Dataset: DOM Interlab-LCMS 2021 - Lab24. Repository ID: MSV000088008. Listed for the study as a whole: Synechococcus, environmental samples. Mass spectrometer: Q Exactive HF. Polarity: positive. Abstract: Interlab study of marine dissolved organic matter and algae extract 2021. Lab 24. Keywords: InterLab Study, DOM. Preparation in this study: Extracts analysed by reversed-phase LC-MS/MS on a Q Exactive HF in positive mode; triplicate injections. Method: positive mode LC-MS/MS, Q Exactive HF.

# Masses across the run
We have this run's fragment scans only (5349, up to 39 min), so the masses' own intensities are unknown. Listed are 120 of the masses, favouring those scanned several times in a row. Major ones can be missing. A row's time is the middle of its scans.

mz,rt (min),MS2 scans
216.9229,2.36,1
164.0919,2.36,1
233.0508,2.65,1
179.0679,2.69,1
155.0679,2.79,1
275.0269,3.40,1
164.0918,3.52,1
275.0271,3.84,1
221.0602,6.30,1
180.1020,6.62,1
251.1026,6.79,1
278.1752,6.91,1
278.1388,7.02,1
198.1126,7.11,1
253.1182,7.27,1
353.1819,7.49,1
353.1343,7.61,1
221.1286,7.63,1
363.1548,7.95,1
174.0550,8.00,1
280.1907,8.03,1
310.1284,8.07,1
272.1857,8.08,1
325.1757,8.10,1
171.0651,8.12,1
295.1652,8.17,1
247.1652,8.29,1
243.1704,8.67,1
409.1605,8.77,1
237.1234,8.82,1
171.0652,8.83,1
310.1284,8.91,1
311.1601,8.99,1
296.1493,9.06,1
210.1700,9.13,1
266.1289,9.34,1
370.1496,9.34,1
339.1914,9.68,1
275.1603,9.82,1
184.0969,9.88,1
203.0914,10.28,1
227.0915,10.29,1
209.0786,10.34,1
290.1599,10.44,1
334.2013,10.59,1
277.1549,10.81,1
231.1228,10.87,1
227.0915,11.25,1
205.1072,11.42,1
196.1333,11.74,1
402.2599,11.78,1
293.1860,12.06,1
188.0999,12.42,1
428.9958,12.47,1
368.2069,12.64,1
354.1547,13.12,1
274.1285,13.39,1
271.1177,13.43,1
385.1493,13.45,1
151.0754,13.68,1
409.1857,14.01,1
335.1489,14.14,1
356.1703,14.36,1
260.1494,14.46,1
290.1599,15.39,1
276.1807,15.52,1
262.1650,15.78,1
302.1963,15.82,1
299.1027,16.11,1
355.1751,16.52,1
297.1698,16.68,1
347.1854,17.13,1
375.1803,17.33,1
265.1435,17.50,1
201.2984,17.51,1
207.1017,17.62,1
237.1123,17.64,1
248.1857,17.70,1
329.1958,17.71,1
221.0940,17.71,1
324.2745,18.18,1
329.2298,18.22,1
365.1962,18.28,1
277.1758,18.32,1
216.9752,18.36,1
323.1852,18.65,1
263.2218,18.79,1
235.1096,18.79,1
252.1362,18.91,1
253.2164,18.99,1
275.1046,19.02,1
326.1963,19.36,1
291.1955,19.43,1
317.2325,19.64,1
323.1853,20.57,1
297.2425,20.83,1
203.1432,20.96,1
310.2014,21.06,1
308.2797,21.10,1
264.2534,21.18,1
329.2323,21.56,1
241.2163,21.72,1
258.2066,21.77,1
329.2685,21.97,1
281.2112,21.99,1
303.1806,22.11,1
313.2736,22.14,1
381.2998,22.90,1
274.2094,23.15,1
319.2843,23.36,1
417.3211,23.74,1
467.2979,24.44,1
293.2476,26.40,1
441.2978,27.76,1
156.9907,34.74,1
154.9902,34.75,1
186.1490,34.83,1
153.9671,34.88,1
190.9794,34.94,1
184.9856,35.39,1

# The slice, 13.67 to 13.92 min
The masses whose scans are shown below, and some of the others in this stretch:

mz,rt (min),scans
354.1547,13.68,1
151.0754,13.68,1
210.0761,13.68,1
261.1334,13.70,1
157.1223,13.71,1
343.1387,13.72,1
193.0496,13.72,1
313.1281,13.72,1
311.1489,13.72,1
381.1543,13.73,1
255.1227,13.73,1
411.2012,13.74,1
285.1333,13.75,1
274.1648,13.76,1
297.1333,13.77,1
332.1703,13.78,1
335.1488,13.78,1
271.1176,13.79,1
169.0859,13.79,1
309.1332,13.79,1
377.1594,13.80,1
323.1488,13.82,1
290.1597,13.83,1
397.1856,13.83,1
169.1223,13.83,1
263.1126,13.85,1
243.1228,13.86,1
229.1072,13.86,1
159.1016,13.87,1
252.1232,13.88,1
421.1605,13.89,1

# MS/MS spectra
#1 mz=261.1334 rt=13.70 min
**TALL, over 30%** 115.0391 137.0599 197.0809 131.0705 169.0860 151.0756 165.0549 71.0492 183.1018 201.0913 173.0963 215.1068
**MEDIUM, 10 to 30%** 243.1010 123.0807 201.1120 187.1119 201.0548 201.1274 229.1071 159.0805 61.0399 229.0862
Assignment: The ion at 131.0705 would be the monomer if this is a proton-bound dimer. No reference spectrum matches. Candidate ion formulas, none certain: C12H21O6+, score 0.57. Top candidate: [M+H]+ of C12H20O6. Under C12H21O6+: fragments: 229.1071 C11H17O5+, 201.1120 C10H17O4+, 197.0809 C10H13O4+, 183.1018 C10H15O3+, 169.0860 C9H13O3+, 165.0549 C9H9O3+, 159.0805 C11H11O+, 151.0756 C9H11O2+, 137.0599 C8H9O2+, 131.0705 C6H11O3+, 123.0807 C8H11O+, 115.0391 C5H7O3+, 71.0492 C4H7O+. Losses from the precursor: CH4O to 229.1071, C2H4O2 to 201.1120.

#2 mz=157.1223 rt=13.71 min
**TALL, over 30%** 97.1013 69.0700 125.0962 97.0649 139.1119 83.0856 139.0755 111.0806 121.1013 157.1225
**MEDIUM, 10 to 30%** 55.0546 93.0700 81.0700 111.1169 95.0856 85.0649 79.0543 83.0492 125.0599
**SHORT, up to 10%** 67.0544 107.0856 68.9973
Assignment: Composition C9H17O2+; not identified further.
Assigned peaks: 55.0546 C4H7+ | 67.0544 C5H7+ | 69.0700 C5H9+ | 79.0543 C6H7+ | 81.0700 C6H9+ | 83.0492 C5H7O+ | 83.0856 C6H11+ | 85.0649 C5H9O+ | 93.0700 C7H9+ | 95.0856 C7H11+ | 97.0649 C6H9O+ | 97.1013 C7H13+ | 107.0856 C8H11+ | 111.0806 C7H11O+ | 111.1169 C8H15+ | 121.1013 C9H13+ | 125.0962 C8H13O+ | 139.1119 C9H15O+ | 157.1225 C9H17O2+ (precursor)

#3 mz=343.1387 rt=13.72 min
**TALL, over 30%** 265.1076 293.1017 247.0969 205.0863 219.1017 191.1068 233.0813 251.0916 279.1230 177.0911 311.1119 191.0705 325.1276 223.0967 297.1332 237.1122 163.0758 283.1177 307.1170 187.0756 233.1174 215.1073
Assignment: Ion C16H23O8+, likely [M+H]+ of C16H22O8; structure open.
Assigned peaks: 163.0758 C10H11O2+ | 177.0911 C11H13O2+ | 187.0756 C12H11O2+ | 191.0705 C11H11O3+ | 191.1068 C12H15O2+ | 205.0863 C12H13O3+ | 215.1073 C14H15O2+ | 219.1017 C13H15O3+ | 223.0967 C12H15O4+ | 233.0813 C13H13O4+ | 233.1174 C14H17O3+ | 237.1122 C13H17O4+ | 247.0969 C14H15O4+ | 251.0916 C13H15O5+ | 265.1076 C14H17O5+ | 279.1230 C15H19O5+ | 283.1177 C14H19O6+ | 293.1017 C15H17O6+ | 297.1332 C15H21O6+ | 307.1170 C16H19O6+ | 311.1119 C15H19O7+ | 325.1276 C16H21O7+

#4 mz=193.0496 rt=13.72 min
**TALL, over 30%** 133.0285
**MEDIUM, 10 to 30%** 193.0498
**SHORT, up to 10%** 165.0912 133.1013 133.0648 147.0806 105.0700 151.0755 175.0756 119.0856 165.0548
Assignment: Ion C10H9O4+, likely [M+H]+ of C10H8O4; structure open.
Assigned peaks: 133.0285 C8H5O2+ | 193.0498 C10H9O4+ (precursor)

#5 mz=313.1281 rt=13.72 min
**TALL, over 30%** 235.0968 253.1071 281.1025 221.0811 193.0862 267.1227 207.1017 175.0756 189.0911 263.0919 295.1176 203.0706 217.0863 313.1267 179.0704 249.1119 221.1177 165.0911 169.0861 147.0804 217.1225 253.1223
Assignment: Ion C15H21O7+, likely [M+H]+ of C15H20O7; structure open.
Assigned peaks: 147.0804 C10H11O+ | 165.0911 C10H13O2+ | 169.0861 C9H13O3+ | 175.0756 C11H11O2+ | 179.0704 C10H11O3+ | 189.0911 C12H13O2+ | 193.0862 C11H13O3+ | 203.0706 C12H11O3+ | 207.1017 C12H15O3+ | 217.0863 C13H13O3+ | 217.1225 C14H17O2+ | 221.0811 C12H13O4+ | 221.1177 C13H17O3+ | 235.0968 C13H15O4+ | 249.1119 C14H17O4+ | 253.1071 C13H17O5+ | 263.0919 C14H15O5+ | 267.1227 C14H19O5+ | 281.1025 C14H17O6+ | 295.1176 C15H19O6+ | 313.1267 C15H21O7+ (precursor)

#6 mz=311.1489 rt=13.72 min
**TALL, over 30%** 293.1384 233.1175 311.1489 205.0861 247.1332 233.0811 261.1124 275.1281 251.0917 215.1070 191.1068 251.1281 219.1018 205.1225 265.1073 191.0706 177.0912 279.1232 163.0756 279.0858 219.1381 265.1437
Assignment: Composition C16H23O6+; not identified further.
Assigned peaks: 163.0756 C10H11O2+ | 177.0912 C11H13O2+ | 191.0706 C11H11O3+ | 191.1068 C12H15O2+ | 205.0861 C12H13O3+ | 205.1225 C13H17O2+ | 215.1070 C14H15O2+ | 219.1018 C13H15O3+ | 219.1381 C14H19O2+ | 233.0811 C13H13O4+ | 233.1175 C14H17O3+ | 247.1332 C15H19O3+ | 251.0917 C13H15O5+ | 251.1281 C14H19O4+ | 261.1124 C15H17O4+ | 265.1073 C14H17O5+ | 265.1437 C15H21O4+ | 275.1281 C16H19O4+ | 279.1232 C15H19O5+ | 293.1384 C16H21O5+ | 311.1489 C16H23O6+ (precursor)

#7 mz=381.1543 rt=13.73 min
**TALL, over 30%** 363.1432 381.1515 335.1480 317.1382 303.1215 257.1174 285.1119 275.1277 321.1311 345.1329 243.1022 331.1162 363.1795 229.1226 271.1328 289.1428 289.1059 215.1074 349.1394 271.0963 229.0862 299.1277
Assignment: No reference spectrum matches. No formula scored well. Losses from the precursor: H2O to 363.1432, 2 H2O to 345.1329, CH2O2 to 335.1480, CH2O2 + H2O to 317.1382.

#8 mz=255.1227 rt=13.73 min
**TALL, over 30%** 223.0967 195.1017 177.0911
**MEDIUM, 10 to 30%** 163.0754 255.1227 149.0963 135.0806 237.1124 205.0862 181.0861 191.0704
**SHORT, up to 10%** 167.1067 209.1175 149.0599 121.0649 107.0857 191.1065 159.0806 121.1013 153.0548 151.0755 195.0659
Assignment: Ion C13H19O5+, likely [M+H]+ of C13H18O5; structure open.
Assigned peaks: 107.0857 C8H11+ | 121.0649 C8H9O+ | 121.1013 C9H13+ | 135.0806 C9H11O+ | 149.0599 C9H9O2+ | 149.0963 C10H13O+ | 151.0755 C9H11O2+ | 153.0548 C8H9O3+ | 159.0806 C11H11O+ | 163.0754 C10H11O2+ | 167.1067 C10H15O2+ | 177.0911 C11H13O2+ | 181.0861 C10H13O3+ | 191.0704 C11H11O3+ | 191.1065 C12H15O2+ | 195.0659 C10H11O4+ | 195.1017 C11H15O3+ | 205.0862 C12H13O3+ | 209.1175 C12H17O3+ | 223.0967 C12H15O4+ | 237.1124 C13H17O4+ | 255.1227 C13H19O5+ (precursor)

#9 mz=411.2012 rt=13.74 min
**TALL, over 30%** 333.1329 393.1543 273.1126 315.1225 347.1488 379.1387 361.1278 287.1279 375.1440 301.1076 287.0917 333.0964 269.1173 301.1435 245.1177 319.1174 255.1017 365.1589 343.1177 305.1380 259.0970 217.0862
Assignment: Ion C21H31O8+, likely [M+H]+ of C21H30O8; structure open. Much of the strong signal is not assigned to this ion.

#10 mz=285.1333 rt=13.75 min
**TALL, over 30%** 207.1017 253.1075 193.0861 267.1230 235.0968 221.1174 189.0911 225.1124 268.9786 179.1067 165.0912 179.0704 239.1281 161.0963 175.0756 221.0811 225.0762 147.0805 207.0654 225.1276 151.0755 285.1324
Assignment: Ion C14H21O6+, likely [M+H]+ of C14H20O6; structure open.
Assigned peaks: 147.0805 C10H11O+ | 151.0755 C9H11O2+ | 161.0963 C11H13O+ | 165.0912 C10H13O2+ | 175.0756 C11H11O2+ | 179.0704 C10H11O3+ | 179.1067 C11H15O2+ | 189.0911 C12H13O2+ | 193.0861 C11H13O3+ | 207.0654 C11H11O4+ | 207.1017 C12H15O3+ | 221.0811 C12H13O4+ | 221.1174 C13H17O3+ | 225.0762 C11H13O5+ | 225.1124 C12H17O4+ | 235.0968 C13H15O4+ | 239.1281 C13H19O4+ | 253.1075 C13H17O5+ | 267.1230 C14H19O5+ | 285.1324 C14H21O6+ (precursor)

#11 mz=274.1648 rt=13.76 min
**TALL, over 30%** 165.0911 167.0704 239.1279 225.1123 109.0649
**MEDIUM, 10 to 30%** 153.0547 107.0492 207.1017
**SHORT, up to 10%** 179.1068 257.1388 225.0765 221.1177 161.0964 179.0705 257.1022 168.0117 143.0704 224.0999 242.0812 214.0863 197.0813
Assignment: Ion C13H24NO5+, likely [M+NH4]+ of C13H20O5; structure open.
Assigned peaks: 107.0492 C7H7O+ | 109.0649 C7H9O+ | 161.0964 C11H13O+ | 165.0911 C10H13O2+ | 179.1068 C11H15O2+ | 207.1017 C12H15O3+ | 221.1177 C13H17O3+ | 225.1123 C12H17O4+ | 239.1279 C13H19O4+ | 257.1388 C13H21O5+

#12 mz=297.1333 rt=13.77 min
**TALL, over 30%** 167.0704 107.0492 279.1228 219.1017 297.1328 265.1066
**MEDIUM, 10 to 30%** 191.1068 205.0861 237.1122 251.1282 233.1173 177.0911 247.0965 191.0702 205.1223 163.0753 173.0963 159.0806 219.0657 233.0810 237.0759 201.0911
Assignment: Composition C15H21O6+; not identified further.
Assigned peaks: 107.0492 C7H7O+ | 159.0806 C11H11O+ | 163.0753 C10H11O2+ | 167.0704 C9H11O3+ | 173.0963 C12H13O+ | 177.0911 C11H13O2+ | 191.0702 C11H11O3+ | 191.1068 C12H15O2+ | 201.0911 C13H13O2+ | 205.0861 C12H13O3+ | 205.1223 C13H17O2+ | 219.0657 C12H11O4+ | 219.1017 C13H15O3+ | 233.0810 C13H13O4+ | 233.1173 C14H17O3+ | 237.0759 C12H13O5+ | 237.1122 C13H17O4+ | 247.0965 C14H15O4+ | 251.1282 C14H19O4+ | 265.1066 C14H17O5+ | 279.1228 C15H19O5+ | 297.1328 C15H21O6+ (precursor)

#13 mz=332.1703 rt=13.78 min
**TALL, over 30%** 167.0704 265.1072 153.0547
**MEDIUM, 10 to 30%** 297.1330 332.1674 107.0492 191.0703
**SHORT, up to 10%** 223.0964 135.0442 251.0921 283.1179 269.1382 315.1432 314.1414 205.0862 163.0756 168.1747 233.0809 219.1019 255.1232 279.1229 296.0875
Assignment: Ion C15H26NO7+, likely [M+NH4]+ of C15H22O7; structure open.
Assigned peaks: 107.0492 C7H7O+ | 135.0442 C8H7O2+ | 153.0547 C8H9O3+ | 163.0756 C10H11O2+ | 167.0704 C9H11O3+ | 168.1747 C11H22N+ | 205.0862 C12H13O3+ | 219.1019 C13H15O3+ | 223.0964 C12H15O4+ | 233.0809 C13H13O4+ | 251.0921 C13H15O5+ | 255.1232 C13H19O5+ | 265.1072 C14H17O5+ | 269.1382 C14H21O5+ | 283.1179 C14H19O6+ | 297.1330 C15H21O6+ | 332.1674 C15H26NO7+ (precursor)

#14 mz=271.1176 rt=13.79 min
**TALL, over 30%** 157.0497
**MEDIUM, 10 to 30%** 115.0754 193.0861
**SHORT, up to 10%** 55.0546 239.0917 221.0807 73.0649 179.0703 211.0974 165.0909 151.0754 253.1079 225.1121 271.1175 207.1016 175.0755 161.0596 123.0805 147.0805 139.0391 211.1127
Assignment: Ion C13H19O6+, likely [M+H]+ of C13H18O6; structure open.
Assigned peaks: 55.0546 C4H7+ | 73.0649 C4H9O+ | 115.0754 C6H11O2+ | 151.0754 C9H11O2+ | 157.0497 C7H9O4+ | 165.0909 C10H13O2+ | 179.0703 C10H11O3+ | 193.0861 C11H13O3+ | 211.0974 C11H15O4+ | 221.0807 C12H13O4+ | 225.1121 C12H17O4+ | 239.0917 C12H15O5+ | 253.1079 C13H17O5+ | 271.1175 C13H19O6+ (precursor)

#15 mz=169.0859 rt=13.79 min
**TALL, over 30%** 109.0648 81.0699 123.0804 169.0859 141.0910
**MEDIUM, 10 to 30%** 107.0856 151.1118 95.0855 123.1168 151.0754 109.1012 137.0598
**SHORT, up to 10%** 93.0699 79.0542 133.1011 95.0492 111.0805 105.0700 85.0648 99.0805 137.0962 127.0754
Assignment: Composition C9H13O3+; not identified further. May be an in-source fragment.
Assigned peaks: 79.0542 C6H7+ | 81.0699 C6H9+ | 85.0648 C5H9O+ | 93.0699 C7H9+ | 95.0492 C6H7O+ | 95.0855 C7H11+ | 105.0700 C8H9+ | 107.0856 C8H11+ | 109.0648 C7H9O+ | 111.0805 C7H11O+ | 123.0804 C8H11O+ | 137.0598 C8H9O2+ | 141.0910 C8H13O2+ | 151.0754 C9H11O2+ | 169.0859 C9H13O3+ (precursor)

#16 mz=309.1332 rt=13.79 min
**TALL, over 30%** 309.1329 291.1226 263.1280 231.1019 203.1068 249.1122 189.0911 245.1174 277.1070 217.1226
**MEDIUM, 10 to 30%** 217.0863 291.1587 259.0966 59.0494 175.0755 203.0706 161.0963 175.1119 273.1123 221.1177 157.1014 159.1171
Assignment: Ion C16H21O6+, likely [M+H]+ of C16H20O6; structure open.
Assigned peaks: 59.0494 C3H7O+ | 157.1014 C12H13+ | 159.1171 C12H15+ | 161.0963 C11H13O+ | 175.0755 C11H11O2+ | 175.1119 C12H15O+ | 189.0911 C12H13O2+ | 203.0706 C12H11O3+ | 203.1068 C13H15O2+ | 217.0863 C13H13O3+ | 217.1226 C14H17O2+ | 221.1177 C13H17O3+ | 231.1019 C14H15O3+ | 245.1174 C15H17O3+ | 249.1122 C14H17O4+ | 259.0966 C15H15O4+ | 263.1280 C15H19O4+ | 273.1123 C16H17O4+ | 277.1070 C15H17O5+ | 291.1226 C16H19O5+ | 309.1329 C16H21O6+ (precursor)

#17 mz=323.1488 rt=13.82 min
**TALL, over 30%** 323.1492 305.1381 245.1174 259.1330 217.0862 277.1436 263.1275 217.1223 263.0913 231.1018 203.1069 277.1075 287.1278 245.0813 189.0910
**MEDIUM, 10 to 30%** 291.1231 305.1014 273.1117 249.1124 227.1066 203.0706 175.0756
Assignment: Ion C17H23O6+, likely [M+H]+ of C17H22O6; structure open.
Assigned peaks: 175.0756 C11H11O2+ | 189.0910 C12H13O2+ | 203.0706 C12H11O3+ | 203.1069 C13H15O2+ | 217.0862 C13H13O3+ | 217.1223 C14H17O2+ | 227.1066 C15H15O2+ | 231.1018 C14H15O3+ | 245.0813 C14H13O4+ | 245.1174 C15H17O3+ | 249.1124 C14H17O4+ | 259.1330 C16H19O3+ | 263.0913 C14H15O5+ | 263.1275 C15H19O4+ | 273.1117 C16H17O4+ | 277.1075 C15H17O5+ | 277.1436 C16H21O4+ | 287.1278 C17H19O4+ | 291.1231 C16H19O5+ | 305.1381 C17H21O5+ | 323.1492 C17H23O6+ (precursor)

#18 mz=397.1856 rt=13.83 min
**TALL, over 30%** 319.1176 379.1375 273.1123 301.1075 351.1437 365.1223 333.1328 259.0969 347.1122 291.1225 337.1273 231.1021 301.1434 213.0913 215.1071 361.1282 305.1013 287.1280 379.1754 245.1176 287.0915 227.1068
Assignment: Ion C20H29O8+, likely [M+H]+ of C20H28O8; structure open.
Assigned peaks: 213.0913 C14H13O2+ | 215.1071 C14H15O2+ | 231.1021 C14H15O3+ | 245.1176 C15H17O3+ | 287.1280 C17H19O4+ | 291.1225 C16H19O5+ | 301.1075 C17H17O5+ | 301.1434 C18H21O4+ | 319.1176 C17H19O6+ | 333.1328 C18H21O6+ | 351.1437 C18H23O7+ | 379.1754 C20H27O7+

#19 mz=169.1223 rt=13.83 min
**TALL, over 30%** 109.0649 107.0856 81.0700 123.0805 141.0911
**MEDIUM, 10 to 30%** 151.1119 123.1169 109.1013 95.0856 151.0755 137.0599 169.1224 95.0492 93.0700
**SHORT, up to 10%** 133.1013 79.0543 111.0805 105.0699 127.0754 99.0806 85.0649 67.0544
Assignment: Composition C10H17O2+; not identified further.
Assigned peaks: 67.0544 C5H7+ | 79.0543 C6H7+ | 81.0700 C6H9+ | 85.0649 C5H9O+ | 93.0700 C7H9+ | 95.0492 C6H7O+ | 95.0856 C7H11+ | 99.0806 C6H11O+ | 105.0699 C8H9+ | 107.0856 C8H11+ | 109.0649 C7H9O+ | 109.1013 C8H13+ | 111.0805 C7H11O+ | 123.0805 C8H11O+ | 123.1169 C9H15+ | 127.0754 C7H11O2+ | 133.1013 C10H13+ | 141.0911 C8H13O2+ | 151.1119 C10H15O+ | 169.1224 C10H17O2+ (precursor)

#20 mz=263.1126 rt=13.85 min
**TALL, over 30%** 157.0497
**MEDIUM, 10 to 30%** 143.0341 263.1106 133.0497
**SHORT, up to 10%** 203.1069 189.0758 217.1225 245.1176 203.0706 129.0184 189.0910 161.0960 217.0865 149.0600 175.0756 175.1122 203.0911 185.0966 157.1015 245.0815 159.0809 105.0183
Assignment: Ion C11H19O7+, likely [M+H]+ of C11H18O7; structure open.
Assigned peaks: 129.0184 C5H5O4+ | 133.0497 C5H9O4+ | 143.0341 C6H7O4+ | 149.0600 C9H9O2+ | 157.0497 C7H9O4+ | 189.0758 C8H13O5+ | 203.0911 C9H15O5+ | 263.1106 C11H19O7+ (precursor)

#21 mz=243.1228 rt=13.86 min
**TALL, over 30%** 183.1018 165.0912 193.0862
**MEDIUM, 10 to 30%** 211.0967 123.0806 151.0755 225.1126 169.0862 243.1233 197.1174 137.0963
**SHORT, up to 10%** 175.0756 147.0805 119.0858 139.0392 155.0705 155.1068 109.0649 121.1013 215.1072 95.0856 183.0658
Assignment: Ion C12H19O5+, likely [M+H]+ of C12H18O5; structure open.
Assigned peaks: 95.0856 C7H11+ | 109.0649 C7H9O+ | 119.0858 C9H11+ | 121.1013 C9H13+ | 123.0806 C8H11O+ | 137.0963 C9H13O+ | 139.0392 C7H7O3+ | 147.0805 C10H11O+ | 151.0755 C9H11O2+ | 155.0705 C8H11O3+ | 155.1068 C9H15O2+ | 165.0912 C10H13O2+ | 169.0862 C9H13O3+ | 175.0756 C11H11O2+ | 183.0658 C9H11O4+ | 183.1018 C10H15O3+ | 193.0862 C11H13O3+ | 197.1174 C11H17O3+ | 211.0967 C11H15O4+ | 225.1126 C12H17O4+ | 243.1233 C12H19O5+ (precursor)

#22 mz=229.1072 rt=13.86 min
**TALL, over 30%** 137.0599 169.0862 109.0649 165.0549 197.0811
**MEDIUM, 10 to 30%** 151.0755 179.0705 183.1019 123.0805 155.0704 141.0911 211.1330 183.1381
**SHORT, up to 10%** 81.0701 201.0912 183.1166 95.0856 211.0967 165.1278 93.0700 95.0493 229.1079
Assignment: Ion C11H17O5+, likely [M+H]+ of C11H16O5; structure open.
Assigned peaks: 81.0701 C6H9+ | 93.0700 C7H9+ | 95.0493 C6H7O+ | 95.0856 C7H11+ | 109.0649 C7H9O+ | 123.0805 C8H11O+ | 137.0599 C8H9O2+ | 141.0911 C8H13O2+ | 151.0755 C9H11O2+ | 155.0704 C8H11O3+ | 165.0549 C9H9O3+ | 169.0862 C9H13O3+ | 179.0705 C10H11O3+ | 183.1019 C10H15O3+ | 197.0811 C10H13O4+ | 211.0967 C11H15O4+ | 229.1079 C11H17O5+ (precursor)

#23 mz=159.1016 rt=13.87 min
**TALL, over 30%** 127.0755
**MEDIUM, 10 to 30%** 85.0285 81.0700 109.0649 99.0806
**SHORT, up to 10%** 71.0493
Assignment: Composition C8H15O3+; not identified further.
Assigned peaks: 71.0493 C4H7O+ | 81.0700 C6H9+ | 85.0285 C4H5O2+ | 99.0806 C6H11O+ | 109.0649 C7H9O+ | 127.0755 C7H11O2+

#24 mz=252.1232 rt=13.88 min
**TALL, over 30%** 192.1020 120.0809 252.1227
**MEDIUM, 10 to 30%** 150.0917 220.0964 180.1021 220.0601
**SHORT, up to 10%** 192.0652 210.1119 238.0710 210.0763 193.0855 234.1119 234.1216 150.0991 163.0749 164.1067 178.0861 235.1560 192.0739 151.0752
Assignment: Ion C13H18NO4+, likely [M+H]+ of C13H17NO4; structure open. Likely class: Carboxylic acids and derivatives.
Assigned peaks: 120.0809 C8H10N+ | 150.0917 C9H12NO+ | 180.1021 C10H14NO2+ | 192.0652 C10H10NO3+ | 192.1020 C11H14NO2+ | 193.0855 C11H13O3+ | 210.0763 C10H12NO4+ | 210.1119 C11H16NO3+ | 220.0964 C12H14NO3+ | 234.1119 C13H16NO3+ | 252.1227 C13H18NO4+ (precursor)

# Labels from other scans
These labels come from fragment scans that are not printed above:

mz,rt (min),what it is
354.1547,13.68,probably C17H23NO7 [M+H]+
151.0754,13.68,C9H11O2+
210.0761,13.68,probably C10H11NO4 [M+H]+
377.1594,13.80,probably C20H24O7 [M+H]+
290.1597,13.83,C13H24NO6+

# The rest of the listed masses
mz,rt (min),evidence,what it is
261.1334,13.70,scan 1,unknown
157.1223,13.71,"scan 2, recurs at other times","C9H17O2+ (perhaps background, or a peak's tail)"
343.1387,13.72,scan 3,probably C16H22O8 [M+H]+
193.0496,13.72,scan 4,probably C10H8O4 [M+H]+
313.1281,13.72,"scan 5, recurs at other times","probably C15H20O7 [M+H]+ (perhaps background, or a peak's tail)"
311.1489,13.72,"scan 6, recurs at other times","C16H23O6+ (perhaps background, or a peak's tail)"
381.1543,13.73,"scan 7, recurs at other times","unknown (perhaps background, or a peak's tail)"
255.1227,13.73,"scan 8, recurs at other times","probably C13H18O5 [M+H]+ (perhaps background, or a peak's tail)"
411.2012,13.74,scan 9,probably C21H30O8 [M+H]+ (the spectrum may be mixed)
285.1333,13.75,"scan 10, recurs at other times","probably C14H20O6 [M+H]+ (perhaps background, or a peak's tail)"
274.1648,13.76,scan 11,probably C13H20O5 [M+NH4]+
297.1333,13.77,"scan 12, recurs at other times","C15H21O6+ (perhaps background, or a peak's tail)"
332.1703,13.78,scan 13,probably C15H22O7 [M+NH4]+
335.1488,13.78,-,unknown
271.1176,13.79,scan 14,probably C13H18O6 [M+H]+
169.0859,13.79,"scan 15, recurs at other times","C9H13O3+ (perhaps background, or a peak's tail)"
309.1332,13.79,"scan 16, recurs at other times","probably C16H20O6 [M+H]+ (perhaps background, or a peak's tail)"
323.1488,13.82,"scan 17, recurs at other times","probably C17H22O6 [M+H]+ (perhaps background, or a peak's tail)"
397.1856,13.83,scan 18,probably C20H28O8 [M+H]+
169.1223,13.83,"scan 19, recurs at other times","C10H17O2+ (perhaps background, or a peak's tail)"
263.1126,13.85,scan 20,probably C11H18O7 [M+H]+
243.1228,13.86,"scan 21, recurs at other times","probably C12H18O5 [M+H]+ (perhaps background, or a peak's tail)"
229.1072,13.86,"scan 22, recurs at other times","probably C11H16O5 [M+H]+ (perhaps background, or a peak's tail)"
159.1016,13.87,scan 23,C8H15O3+
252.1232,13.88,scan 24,probably C13H17NO4 [M+H]+
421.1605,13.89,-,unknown